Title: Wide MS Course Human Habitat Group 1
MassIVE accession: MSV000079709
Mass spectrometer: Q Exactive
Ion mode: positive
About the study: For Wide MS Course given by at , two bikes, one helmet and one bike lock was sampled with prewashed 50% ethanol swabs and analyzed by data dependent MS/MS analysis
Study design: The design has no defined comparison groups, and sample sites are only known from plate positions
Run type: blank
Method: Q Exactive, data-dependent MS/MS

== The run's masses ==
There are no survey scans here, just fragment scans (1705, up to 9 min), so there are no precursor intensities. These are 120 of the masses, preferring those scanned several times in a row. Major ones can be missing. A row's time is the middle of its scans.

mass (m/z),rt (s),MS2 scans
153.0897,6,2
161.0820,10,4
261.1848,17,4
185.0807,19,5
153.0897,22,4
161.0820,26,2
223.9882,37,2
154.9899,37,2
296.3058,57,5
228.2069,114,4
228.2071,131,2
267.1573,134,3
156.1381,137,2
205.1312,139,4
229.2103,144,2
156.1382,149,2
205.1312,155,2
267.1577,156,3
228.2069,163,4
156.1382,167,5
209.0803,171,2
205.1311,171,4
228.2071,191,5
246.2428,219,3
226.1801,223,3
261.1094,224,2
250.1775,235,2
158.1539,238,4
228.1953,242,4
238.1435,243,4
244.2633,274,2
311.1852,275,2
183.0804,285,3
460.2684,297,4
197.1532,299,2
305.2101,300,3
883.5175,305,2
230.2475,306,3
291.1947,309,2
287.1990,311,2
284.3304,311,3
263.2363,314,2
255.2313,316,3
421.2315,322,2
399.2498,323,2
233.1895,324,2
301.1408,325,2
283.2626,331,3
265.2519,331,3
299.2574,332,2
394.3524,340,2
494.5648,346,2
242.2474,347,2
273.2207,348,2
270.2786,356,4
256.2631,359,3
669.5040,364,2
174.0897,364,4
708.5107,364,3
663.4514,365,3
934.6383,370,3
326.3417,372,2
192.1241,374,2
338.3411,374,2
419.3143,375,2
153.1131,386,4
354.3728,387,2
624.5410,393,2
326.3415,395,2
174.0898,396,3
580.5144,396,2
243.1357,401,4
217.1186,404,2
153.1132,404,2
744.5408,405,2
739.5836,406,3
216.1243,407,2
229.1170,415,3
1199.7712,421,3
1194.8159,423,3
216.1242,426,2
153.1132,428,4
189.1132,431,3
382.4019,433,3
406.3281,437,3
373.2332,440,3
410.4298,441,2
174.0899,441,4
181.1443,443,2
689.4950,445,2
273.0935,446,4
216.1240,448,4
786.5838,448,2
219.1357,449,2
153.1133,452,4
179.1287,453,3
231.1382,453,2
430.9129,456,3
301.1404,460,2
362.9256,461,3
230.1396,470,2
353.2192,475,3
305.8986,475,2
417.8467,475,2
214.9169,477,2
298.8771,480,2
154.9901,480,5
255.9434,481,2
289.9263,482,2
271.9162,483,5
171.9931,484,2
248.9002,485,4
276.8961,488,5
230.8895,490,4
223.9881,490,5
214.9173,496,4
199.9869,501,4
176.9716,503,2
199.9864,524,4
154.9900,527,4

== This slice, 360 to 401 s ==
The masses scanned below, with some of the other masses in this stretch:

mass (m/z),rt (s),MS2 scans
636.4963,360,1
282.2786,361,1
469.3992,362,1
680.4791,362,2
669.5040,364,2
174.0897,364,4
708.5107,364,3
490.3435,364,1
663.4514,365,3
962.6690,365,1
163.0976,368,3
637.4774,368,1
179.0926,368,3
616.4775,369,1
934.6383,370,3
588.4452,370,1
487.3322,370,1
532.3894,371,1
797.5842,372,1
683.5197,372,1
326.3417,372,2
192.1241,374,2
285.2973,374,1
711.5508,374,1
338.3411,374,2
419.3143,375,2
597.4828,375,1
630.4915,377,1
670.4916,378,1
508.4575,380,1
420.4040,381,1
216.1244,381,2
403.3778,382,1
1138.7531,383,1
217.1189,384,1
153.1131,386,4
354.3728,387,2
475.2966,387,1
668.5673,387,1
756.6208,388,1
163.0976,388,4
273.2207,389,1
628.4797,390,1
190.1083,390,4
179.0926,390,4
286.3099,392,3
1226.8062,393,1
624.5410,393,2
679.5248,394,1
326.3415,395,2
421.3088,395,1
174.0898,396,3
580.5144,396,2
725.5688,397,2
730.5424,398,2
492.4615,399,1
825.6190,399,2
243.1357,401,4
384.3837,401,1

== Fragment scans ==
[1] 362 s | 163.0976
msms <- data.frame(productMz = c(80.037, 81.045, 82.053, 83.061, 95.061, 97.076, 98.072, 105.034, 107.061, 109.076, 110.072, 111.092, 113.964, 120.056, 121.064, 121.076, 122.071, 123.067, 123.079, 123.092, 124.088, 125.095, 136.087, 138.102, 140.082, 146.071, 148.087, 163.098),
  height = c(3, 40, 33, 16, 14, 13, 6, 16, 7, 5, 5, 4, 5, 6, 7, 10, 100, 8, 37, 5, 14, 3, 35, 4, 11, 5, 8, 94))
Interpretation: Ion formula C8H11N4+; adduct and structure open.
Peak assignments: 81.045 = C4H5N2+ (C4H6N2 lost) | 83.061 = C4H7N2+ (C4H4N2 lost) | 95.061 = C5H7N2+ (C3H4N2 lost) | 97.076 = C5H9N2+ (C3H2N2 lost) | 98.072 = C4H8N3+ (C4H3N lost) | 107.061 = C6H7N2+ (C2H4N2 lost) | 109.076 = C6H9N2+ (C2H2N2 lost) | 110.072 = C5H8N3+ (C3H3N lost) | 120.056 = C6H6N3+ (C2H5N lost) | 121.076 = C7H9N2+ (CH2N2 lost) | 122.071 = C6H8N3+ (C2H3N lost) | 123.067 = C5H7N4+ (C3H4 lost) | 123.079 = C6H9N3+• | 123.092 = C7H11N2+ (CN2 lost) | 124.088 = C6H10N3+ (C2HN lost) | 136.087 = C7H10N3+ (HCN lost) | 146.071 = C8H8N3+ (NH3 lost) | 163.098 = precursor

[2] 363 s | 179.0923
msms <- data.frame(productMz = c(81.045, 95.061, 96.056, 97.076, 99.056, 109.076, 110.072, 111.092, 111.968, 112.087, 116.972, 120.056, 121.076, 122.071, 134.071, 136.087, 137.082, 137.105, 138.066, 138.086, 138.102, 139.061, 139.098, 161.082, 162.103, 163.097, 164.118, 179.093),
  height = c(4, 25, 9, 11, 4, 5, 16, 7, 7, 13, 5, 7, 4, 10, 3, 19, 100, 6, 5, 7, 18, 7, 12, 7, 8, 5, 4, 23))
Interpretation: Ion formula C8H11N4O+; adduct and structure open.
Peak assignments: 95.061 = C5H7N2+ (C3H4N2O lost) | 96.056 = C4H6N3+ (C4H5NO lost) | 97.076 = C5H9N2+ (C3H2N2O lost) | 109.076 = C6H9N2+ (C2H2N2O lost) | 110.072 = C5H8N3+ (C3H3NO lost) | 111.092 = C6H11N2+ (C2N2O lost) | 112.087 = C5H10N3+ (C3HNO lost) | 120.056 = C6H6N3+ (C2H5NO lost) | 122.071 = C6H8N3+ (C2H3NO lost) | 136.087 = C7H10N3+ (HNCO lost) | 137.082 = C6H9N4+ (C2H2O lost) | 138.066 = C6H8N3O+ (C2H3N lost) | 139.061 = C5H7N4O+ (C3H4 lost) | 161.082 = C8H9N4+ (H2O lost) | 179.093 = precursor

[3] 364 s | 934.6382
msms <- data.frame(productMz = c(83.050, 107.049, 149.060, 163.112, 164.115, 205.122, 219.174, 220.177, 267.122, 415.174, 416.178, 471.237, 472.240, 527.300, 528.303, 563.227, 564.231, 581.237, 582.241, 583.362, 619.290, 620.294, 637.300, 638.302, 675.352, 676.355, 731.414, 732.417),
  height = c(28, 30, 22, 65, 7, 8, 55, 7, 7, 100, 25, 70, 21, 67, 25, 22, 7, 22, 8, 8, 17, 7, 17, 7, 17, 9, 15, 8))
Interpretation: Best ion formula, uncertain: C56H88NO10+.

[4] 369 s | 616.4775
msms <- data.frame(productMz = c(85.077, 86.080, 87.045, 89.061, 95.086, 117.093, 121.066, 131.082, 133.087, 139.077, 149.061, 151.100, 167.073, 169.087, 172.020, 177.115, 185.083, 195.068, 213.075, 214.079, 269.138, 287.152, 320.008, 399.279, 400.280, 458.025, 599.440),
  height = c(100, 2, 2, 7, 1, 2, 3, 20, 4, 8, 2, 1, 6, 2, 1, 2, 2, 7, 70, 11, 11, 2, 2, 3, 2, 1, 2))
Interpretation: By mass alone: 131.082 C5H11N2O2+, 85.077 C4H9N2+. No confident formula. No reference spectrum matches.

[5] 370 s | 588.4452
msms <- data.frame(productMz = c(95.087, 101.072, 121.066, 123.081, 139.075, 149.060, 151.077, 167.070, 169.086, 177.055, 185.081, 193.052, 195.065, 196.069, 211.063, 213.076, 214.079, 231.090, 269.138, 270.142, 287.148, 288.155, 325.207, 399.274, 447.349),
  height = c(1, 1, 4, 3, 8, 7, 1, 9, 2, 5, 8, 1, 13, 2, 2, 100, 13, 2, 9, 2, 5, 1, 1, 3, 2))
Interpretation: C32H62NO8+; most likely C32H58O8 as [M+NH4]+. No structure assigned. Likely class: Carboxylic acids and derivatives.
Peak assignments: 139.075 = C8H11O2+ | 149.060 = C9H9O2+ | 167.070 = C9H11O3+ | 177.055 = C10H9O3+ | 185.081 = C9H13O4+ | 195.065 = C10H11O4+ | 213.076 = C10H13O5+ | 287.148 = C14H23O6+
Structure candidates for C32H58O8 [M+NH4]+, most likely first: 0.27 tris(2-ethylhexyl) 2-acetyloxypropane-1,2,3-tricarboxylate, CCCCC(CC)COC(=O)CC(CC(=O)OCC(CC)CCCC)(OC(C)=O)C(=O)OCC(CC)CCCC | 0.73 none of these

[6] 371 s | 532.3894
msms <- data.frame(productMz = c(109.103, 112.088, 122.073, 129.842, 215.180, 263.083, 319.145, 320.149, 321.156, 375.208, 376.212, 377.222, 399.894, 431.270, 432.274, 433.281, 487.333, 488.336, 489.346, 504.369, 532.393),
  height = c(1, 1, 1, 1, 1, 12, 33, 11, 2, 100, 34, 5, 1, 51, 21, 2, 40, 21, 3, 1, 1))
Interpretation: Ion formula C32H55NO3P+; adduct and structure open.

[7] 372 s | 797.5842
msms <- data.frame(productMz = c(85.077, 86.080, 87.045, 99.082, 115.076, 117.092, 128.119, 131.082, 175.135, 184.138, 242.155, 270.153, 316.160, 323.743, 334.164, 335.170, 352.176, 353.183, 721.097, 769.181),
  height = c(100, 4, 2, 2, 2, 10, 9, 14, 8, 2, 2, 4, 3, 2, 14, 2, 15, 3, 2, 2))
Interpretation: By mass alone: 131.082 C5H11N2O2+, 85.077 C4H9N2+. No confident formula. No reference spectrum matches.

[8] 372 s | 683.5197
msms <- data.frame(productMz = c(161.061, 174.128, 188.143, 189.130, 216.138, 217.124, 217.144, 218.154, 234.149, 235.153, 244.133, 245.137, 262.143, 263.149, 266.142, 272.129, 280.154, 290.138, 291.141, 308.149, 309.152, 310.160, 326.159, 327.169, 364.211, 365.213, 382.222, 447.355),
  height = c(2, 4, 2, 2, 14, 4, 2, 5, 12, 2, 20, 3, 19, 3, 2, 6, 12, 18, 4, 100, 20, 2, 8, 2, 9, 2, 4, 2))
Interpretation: Best ion formula, uncertain: C38H71N2O8+.

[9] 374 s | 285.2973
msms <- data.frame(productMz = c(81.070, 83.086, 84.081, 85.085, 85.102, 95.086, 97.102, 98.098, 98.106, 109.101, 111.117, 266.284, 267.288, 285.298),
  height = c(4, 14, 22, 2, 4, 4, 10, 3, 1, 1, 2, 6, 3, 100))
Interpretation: Precursor loses H2O to 267.288. By mass alone: 85.102 C6H13+, 84.081 C5H10N+, 83.086 C6H11+, 81.070 C6H9+. Commonly read as 84.081 (lysine or pipecolate immonium), though other structures fit. No confident formula. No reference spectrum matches.

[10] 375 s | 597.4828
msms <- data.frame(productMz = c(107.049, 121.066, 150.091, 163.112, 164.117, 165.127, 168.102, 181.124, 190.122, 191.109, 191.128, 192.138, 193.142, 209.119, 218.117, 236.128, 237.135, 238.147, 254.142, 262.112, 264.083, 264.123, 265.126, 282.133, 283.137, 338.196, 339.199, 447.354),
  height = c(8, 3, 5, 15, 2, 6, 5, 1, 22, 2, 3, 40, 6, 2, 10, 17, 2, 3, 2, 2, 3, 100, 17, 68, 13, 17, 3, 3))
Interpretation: By mass alone: 165.127 C11H17O+, 163.112 C11H15O+, 150.091 C9H12NO+, 107.049 C7H7O+. No confident formula. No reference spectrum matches.

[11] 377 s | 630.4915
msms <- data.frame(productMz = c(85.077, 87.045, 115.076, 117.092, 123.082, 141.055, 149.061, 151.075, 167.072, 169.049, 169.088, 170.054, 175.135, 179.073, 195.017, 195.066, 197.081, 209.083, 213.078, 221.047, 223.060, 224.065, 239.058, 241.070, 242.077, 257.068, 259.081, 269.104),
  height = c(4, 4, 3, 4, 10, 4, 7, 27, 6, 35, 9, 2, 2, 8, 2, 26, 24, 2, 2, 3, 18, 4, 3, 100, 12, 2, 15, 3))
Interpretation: C35H68NO8+; most likely C35H64O8 as [M+NH4]+. No structure assigned.
Peak assignments: 87.045 = C4H7O2+ | 151.075 = C9H11O2+ | 169.049 = C8H9O4+ | 195.066 = C10H11O4+ | 197.081 = C10H13O4+ | 223.060 = C11H11O5+ | 241.070 = C11H13O6+ | 259.081 = C11H15O7+

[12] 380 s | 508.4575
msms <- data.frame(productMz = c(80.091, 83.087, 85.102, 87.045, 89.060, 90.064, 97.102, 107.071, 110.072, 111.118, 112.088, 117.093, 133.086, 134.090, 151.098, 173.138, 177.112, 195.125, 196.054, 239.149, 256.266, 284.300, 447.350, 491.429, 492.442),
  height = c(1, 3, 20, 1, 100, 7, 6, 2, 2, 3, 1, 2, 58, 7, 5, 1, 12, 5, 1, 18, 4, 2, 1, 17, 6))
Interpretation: Tentatively 2-[2-[2-[2-(2-octadecoxyethoxy)ethoxy]ethoxy]ethoxy]ethanol, CCCCCCCCCCCCCCCCCCOCCOCCOCCOCCOCCO or a related isomer (C28H58O6, [M+NH4]+). Likely class: Organooxygen compounds.
Peak assignments: 85.102 = C6H13+ | 239.149 = C10H23O6+

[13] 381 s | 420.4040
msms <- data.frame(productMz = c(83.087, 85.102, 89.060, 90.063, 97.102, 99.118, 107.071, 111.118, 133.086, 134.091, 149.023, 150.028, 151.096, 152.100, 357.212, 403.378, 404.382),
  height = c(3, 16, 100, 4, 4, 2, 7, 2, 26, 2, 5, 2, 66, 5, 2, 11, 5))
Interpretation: Tentatively 2-[2-(2-octadecoxyethoxy)ethoxy]ethanol, CCCCCCCCCCCCCCCCCCOCCOCCOCCO or a related isomer (C24H50O4, [M+NH4]+).
Peak assignments: 85.102 = C6H13+ | 107.071 = C4H11O3+ | 151.096 = C6H15O4+ | 403.378 = C24H51O4+ (NH3 lost)

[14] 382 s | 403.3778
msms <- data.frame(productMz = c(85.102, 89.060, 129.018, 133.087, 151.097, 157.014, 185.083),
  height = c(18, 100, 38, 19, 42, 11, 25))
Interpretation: Elutes with scan 13, and together they fit one molecule, C24H50O4, as [M+NH4]+ there and [M+H]+ here. Tentatively 2-[2-(2-octadecoxyethoxy)ethoxy]ethanol, CCCCCCCCCCCCCCCCCCOCCOCCOCCO or a related isomer (C24H50O4, [M+H]+). Likely class: Organooxygen compounds.
Peak assignments: 85.102 = C6H13+ | 151.097 = C6H15O4+

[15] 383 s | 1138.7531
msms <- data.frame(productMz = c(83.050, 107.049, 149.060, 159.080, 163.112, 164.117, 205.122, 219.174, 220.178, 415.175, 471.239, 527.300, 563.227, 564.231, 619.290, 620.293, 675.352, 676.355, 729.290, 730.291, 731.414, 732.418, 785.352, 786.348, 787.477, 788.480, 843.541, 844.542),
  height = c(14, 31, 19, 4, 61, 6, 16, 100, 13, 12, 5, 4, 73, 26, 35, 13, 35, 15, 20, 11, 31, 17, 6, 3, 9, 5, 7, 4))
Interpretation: Best ion formula, uncertain: C69H104NO12+.

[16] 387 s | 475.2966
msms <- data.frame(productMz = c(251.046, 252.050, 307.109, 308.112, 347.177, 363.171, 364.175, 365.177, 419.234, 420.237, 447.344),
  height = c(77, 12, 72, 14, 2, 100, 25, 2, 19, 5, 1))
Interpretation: C28H44O4P+; most likely C28H43O4P as [M+H]+. No structure assigned.

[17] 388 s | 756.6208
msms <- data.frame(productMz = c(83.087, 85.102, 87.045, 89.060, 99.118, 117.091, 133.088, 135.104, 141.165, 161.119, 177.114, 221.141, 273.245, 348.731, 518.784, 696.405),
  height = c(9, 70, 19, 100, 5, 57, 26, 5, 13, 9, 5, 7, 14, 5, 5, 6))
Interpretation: C40H86NO11+; most likely C40H82O11 as [M+NH4]+. No structure assigned.
Peak assignments: 85.102 = C6H13+ | 117.091 = C6H13O2+ | 141.165 = C10H21+ | 273.245 = C19H31N+•

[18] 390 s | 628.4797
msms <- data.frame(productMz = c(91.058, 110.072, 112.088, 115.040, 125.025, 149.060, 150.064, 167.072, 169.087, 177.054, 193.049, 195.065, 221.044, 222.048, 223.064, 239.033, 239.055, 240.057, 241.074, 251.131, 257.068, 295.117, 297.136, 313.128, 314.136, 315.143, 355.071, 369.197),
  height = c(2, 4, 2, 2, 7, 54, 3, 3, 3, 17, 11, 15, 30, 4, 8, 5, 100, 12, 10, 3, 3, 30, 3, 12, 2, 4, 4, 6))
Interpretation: Best ion formula, uncertain: C35H66NO8+.
Peak assignments: 149.060 = C9H9O2+ | 177.054 = C10H9O3+ | 193.049 = C10H9O4+ | 195.065 = C10H11O4+ | 221.044 = C11H9O5+ | 239.055 = C11H11O6+ | 295.117 = C15H19O6+ | 313.128 = C15H21O7+

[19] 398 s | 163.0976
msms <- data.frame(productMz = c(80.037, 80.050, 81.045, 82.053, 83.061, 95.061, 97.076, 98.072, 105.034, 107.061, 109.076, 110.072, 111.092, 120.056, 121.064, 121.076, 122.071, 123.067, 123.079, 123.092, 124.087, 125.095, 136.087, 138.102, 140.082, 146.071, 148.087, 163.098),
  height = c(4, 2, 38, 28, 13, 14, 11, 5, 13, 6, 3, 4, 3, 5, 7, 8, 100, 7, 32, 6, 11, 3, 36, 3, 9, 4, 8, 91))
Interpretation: Ion formula C8H11N4+; adduct and structure open.
Peak assignments: 81.045 = C4H5N2+ (C4H6N2 lost) | 83.061 = C4H7N2+ (C4H4N2 lost) | 95.061 = C5H7N2+ (C3H4N2 lost) | 97.076 = C5H9N2+ (C3H2N2 lost) | 98.072 = C4H8N3+ (C4H3N lost) | 107.061 = C6H7N2+ (C2H4N2 lost) | 110.072 = C5H8N3+ (C3H3N lost) | 120.056 = C6H6N3+ (C2H5N lost) | 121.076 = C7H9N2+ (CH2N2 lost) | 122.071 = C6H8N3+ (C2H3N lost) | 123.067 = C5H7N4+ (C3H4 lost) | 123.079 = C6H9N3+• | 123.092 = C7H11N2+ (CN2 lost) | 124.087 = C6H10N3+ (C2HN lost) | 136.087 = C7H10N3+ (HCN lost) | 163.098 = precursor

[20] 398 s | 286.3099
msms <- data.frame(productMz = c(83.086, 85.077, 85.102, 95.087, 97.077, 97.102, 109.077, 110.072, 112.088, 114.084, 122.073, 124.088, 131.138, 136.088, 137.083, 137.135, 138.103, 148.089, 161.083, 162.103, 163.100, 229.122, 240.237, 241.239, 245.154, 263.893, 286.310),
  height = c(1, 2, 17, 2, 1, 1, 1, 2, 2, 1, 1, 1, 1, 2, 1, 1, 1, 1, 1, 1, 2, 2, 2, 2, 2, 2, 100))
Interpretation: Best ion formula, uncertain: C18H40NO+.
Peak assignments: 83.086 = C6H11+ | 85.102 = C6H13+ | 95.087 = C7H11+ | 97.102 = C7H13+ | 286.310 = precursor

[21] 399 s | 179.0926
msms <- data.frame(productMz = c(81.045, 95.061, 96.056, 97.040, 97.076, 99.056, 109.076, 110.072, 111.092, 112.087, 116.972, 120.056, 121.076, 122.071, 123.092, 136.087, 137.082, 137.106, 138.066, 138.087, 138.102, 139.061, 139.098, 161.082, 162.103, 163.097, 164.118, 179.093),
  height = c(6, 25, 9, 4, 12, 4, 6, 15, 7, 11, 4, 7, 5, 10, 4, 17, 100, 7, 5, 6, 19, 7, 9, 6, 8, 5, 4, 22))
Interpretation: Ion formula C8H11N4O+; adduct and structure open.
Peak assignments: 81.045 = C4H5N2+ (C4H6N2O lost) | 95.061 = C5H7N2+ (C3H4N2O lost) | 96.056 = C4H6N3+ (C4H5NO lost) | 97.076 = C5H9N2+ (C3H2N2O lost) | 109.076 = C6H9N2+ (C2H2N2O lost) | 110.072 = C5H8N3+ (C3H3NO lost) | 111.092 = C6H11N2+ (C2N2O lost) | 112.087 = C5H10N3+ (C3HNO lost) | 120.056 = C6H6N3+ (C2H5NO lost) | 121.076 = C7H9N2+ (CH2N2O lost) | 122.071 = C6H8N3+ (C2H3NO lost) | 136.087 = C7H10N3+ (HNCO lost) | 137.082 = C6H9N4+ (C2H2O lost) | 138.066 = C6H8N3O+ (C2H3N lost) | 139.061 = C5H7N4O+ (C3H4 lost) | 161.082 = C8H9N4+ (H2O lost) | 179.093 = precursor

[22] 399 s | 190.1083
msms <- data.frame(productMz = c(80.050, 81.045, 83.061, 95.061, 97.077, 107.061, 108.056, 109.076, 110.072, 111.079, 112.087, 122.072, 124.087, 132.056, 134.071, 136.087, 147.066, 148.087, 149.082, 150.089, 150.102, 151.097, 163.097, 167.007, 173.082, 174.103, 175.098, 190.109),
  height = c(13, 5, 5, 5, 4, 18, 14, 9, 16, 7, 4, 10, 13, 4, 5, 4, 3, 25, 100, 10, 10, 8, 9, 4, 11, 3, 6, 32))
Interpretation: Ion formula C9H12N5+; adduct and structure open.
Peak assignments: 80.050 = C5H6N+ | 81.045 = C4H5N2+ | 83.061 = C4H7N2+ | 95.061 = C5H7N2+ (C4H5N3 lost) | 107.061 = C6H7N2+ (C3H5N3 lost) | 108.056 = C5H6N3+ (C4H6N2 lost) | 109.076 = C6H9N2+ (C3H3N3 lost) | 110.072 = C5H8N3+ (C4H4N2 lost) | 112.087 = C5H10N3+ (C4H2N2 lost) | 122.072 = C6H8N3+ (C3H4N2 lost) | 124.087 = C6H10N3+ (C3H2N2 lost) | 134.071 = C7H8N3+ (C2H4N2 lost) | 136.087 = C7H10N3+ (C2H2N2 lost) | 148.087 = C8H10N3+ (CH2N2 lost) | 149.082 = C7H9N4+ (C2H3N lost) | 150.102 = C8H12N3+ (CN2 lost) | 151.097 = C7H11N4+ (C2HN lost) | 163.097 = C8H11N4+ (HCN lost) | 173.082 = C9H9N4+ (NH3 lost) | 190.109 = precursor

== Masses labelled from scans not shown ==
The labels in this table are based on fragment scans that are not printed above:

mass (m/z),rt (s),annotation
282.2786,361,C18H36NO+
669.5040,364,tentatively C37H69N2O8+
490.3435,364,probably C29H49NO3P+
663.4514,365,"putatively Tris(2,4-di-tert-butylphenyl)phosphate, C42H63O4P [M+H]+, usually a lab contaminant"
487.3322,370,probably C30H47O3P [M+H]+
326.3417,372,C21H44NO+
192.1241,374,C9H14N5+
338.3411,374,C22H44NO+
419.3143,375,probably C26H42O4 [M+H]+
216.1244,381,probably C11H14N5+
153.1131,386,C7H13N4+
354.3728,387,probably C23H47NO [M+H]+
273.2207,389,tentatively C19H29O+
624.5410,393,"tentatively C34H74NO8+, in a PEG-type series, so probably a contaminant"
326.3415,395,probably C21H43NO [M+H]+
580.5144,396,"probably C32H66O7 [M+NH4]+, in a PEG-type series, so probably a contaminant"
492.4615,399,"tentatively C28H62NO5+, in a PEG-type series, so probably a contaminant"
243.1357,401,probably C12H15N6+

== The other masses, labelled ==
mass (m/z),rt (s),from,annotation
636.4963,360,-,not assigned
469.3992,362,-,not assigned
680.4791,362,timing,"probably [M+NH4]+ of the molecule that gives 663.4514 (putatively Tris(2,4-di-tert-butylphenyl)phosphate), usually a lab contaminant"
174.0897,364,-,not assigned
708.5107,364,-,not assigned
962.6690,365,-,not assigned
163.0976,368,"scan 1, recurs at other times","C8H11N4+ (perhaps background, or a peak's tail)"
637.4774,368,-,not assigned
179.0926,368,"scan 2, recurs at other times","C8H11N4O+ (perhaps background, or a peak's tail)"
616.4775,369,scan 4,not assigned
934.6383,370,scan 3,tentatively C56H88NO10+
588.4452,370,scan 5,probably C32H58O8 [M+NH4]+
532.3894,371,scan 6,probably C32H55NO3P+
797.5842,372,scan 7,not assigned
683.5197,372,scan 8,tentatively C38H71N2O8+
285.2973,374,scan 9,not assigned
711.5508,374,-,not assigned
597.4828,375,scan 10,not assigned
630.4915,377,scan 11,probably C35H64O8 [M+NH4]+
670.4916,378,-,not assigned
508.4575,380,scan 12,"tentatively 2-[2-[2-[2-(2-octadecoxyethoxy)ethoxy]ethoxy]ethoxy]ethanol or an isomer, C28H58O6 [M+NH4]+, usually a lab contaminant"
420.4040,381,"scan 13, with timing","probably [M+NH4]+ of the molecule that gives 403.3778 (tentatively 2-[2-(2-octadecoxyethoxy)ethoxy]ethanol or an isomer), usually a lab contaminant"
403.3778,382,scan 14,"tentatively 2-[2-(2-octadecoxyethoxy)ethoxy]ethanol or an isomer, C24H50O4 [M+H]+, usually a lab contaminant"
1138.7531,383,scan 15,tentatively C69H104NO12+
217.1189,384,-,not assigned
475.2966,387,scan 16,probably C28H43O4P [M+H]+
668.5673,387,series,"probably a PEG-type polymer or detergent, in a series 44.026 Da apart in neutral mass"
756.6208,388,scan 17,probably C40H82O11 [M+NH4]+
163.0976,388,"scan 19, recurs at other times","C8H11N4+ (perhaps background, or a peak's tail)"
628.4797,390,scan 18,tentatively C35H66NO8+
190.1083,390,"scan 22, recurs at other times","C9H12N5+ (perhaps background, or a peak's tail)"
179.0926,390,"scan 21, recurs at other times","C8H11N4O+ (perhaps background, or a peak's tail)"
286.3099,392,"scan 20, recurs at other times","tentatively C18H40NO+ (perhaps background, or a peak's tail)"
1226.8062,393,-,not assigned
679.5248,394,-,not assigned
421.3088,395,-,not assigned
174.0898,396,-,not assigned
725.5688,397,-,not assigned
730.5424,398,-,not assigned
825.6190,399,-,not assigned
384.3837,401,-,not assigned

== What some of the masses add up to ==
- At 365 s, 2 masses probably come from one molecule, putatively Tris(2,4-di-tert-butylphenyl)phosphate (C42H63O4P), usually a lab contaminant: 663.4514 [M+H]+ and 680.4791 [M+NH4]+.
- At 382 s, 2 masses probably come from one molecule, tentatively 2-[2-(2-octadecoxyethoxy)ethoxy]ethanol or an isomer (C24H50O4), usually a lab contaminant: 403.3778 [M+H]+ and 420.4040 [M+NH4]+.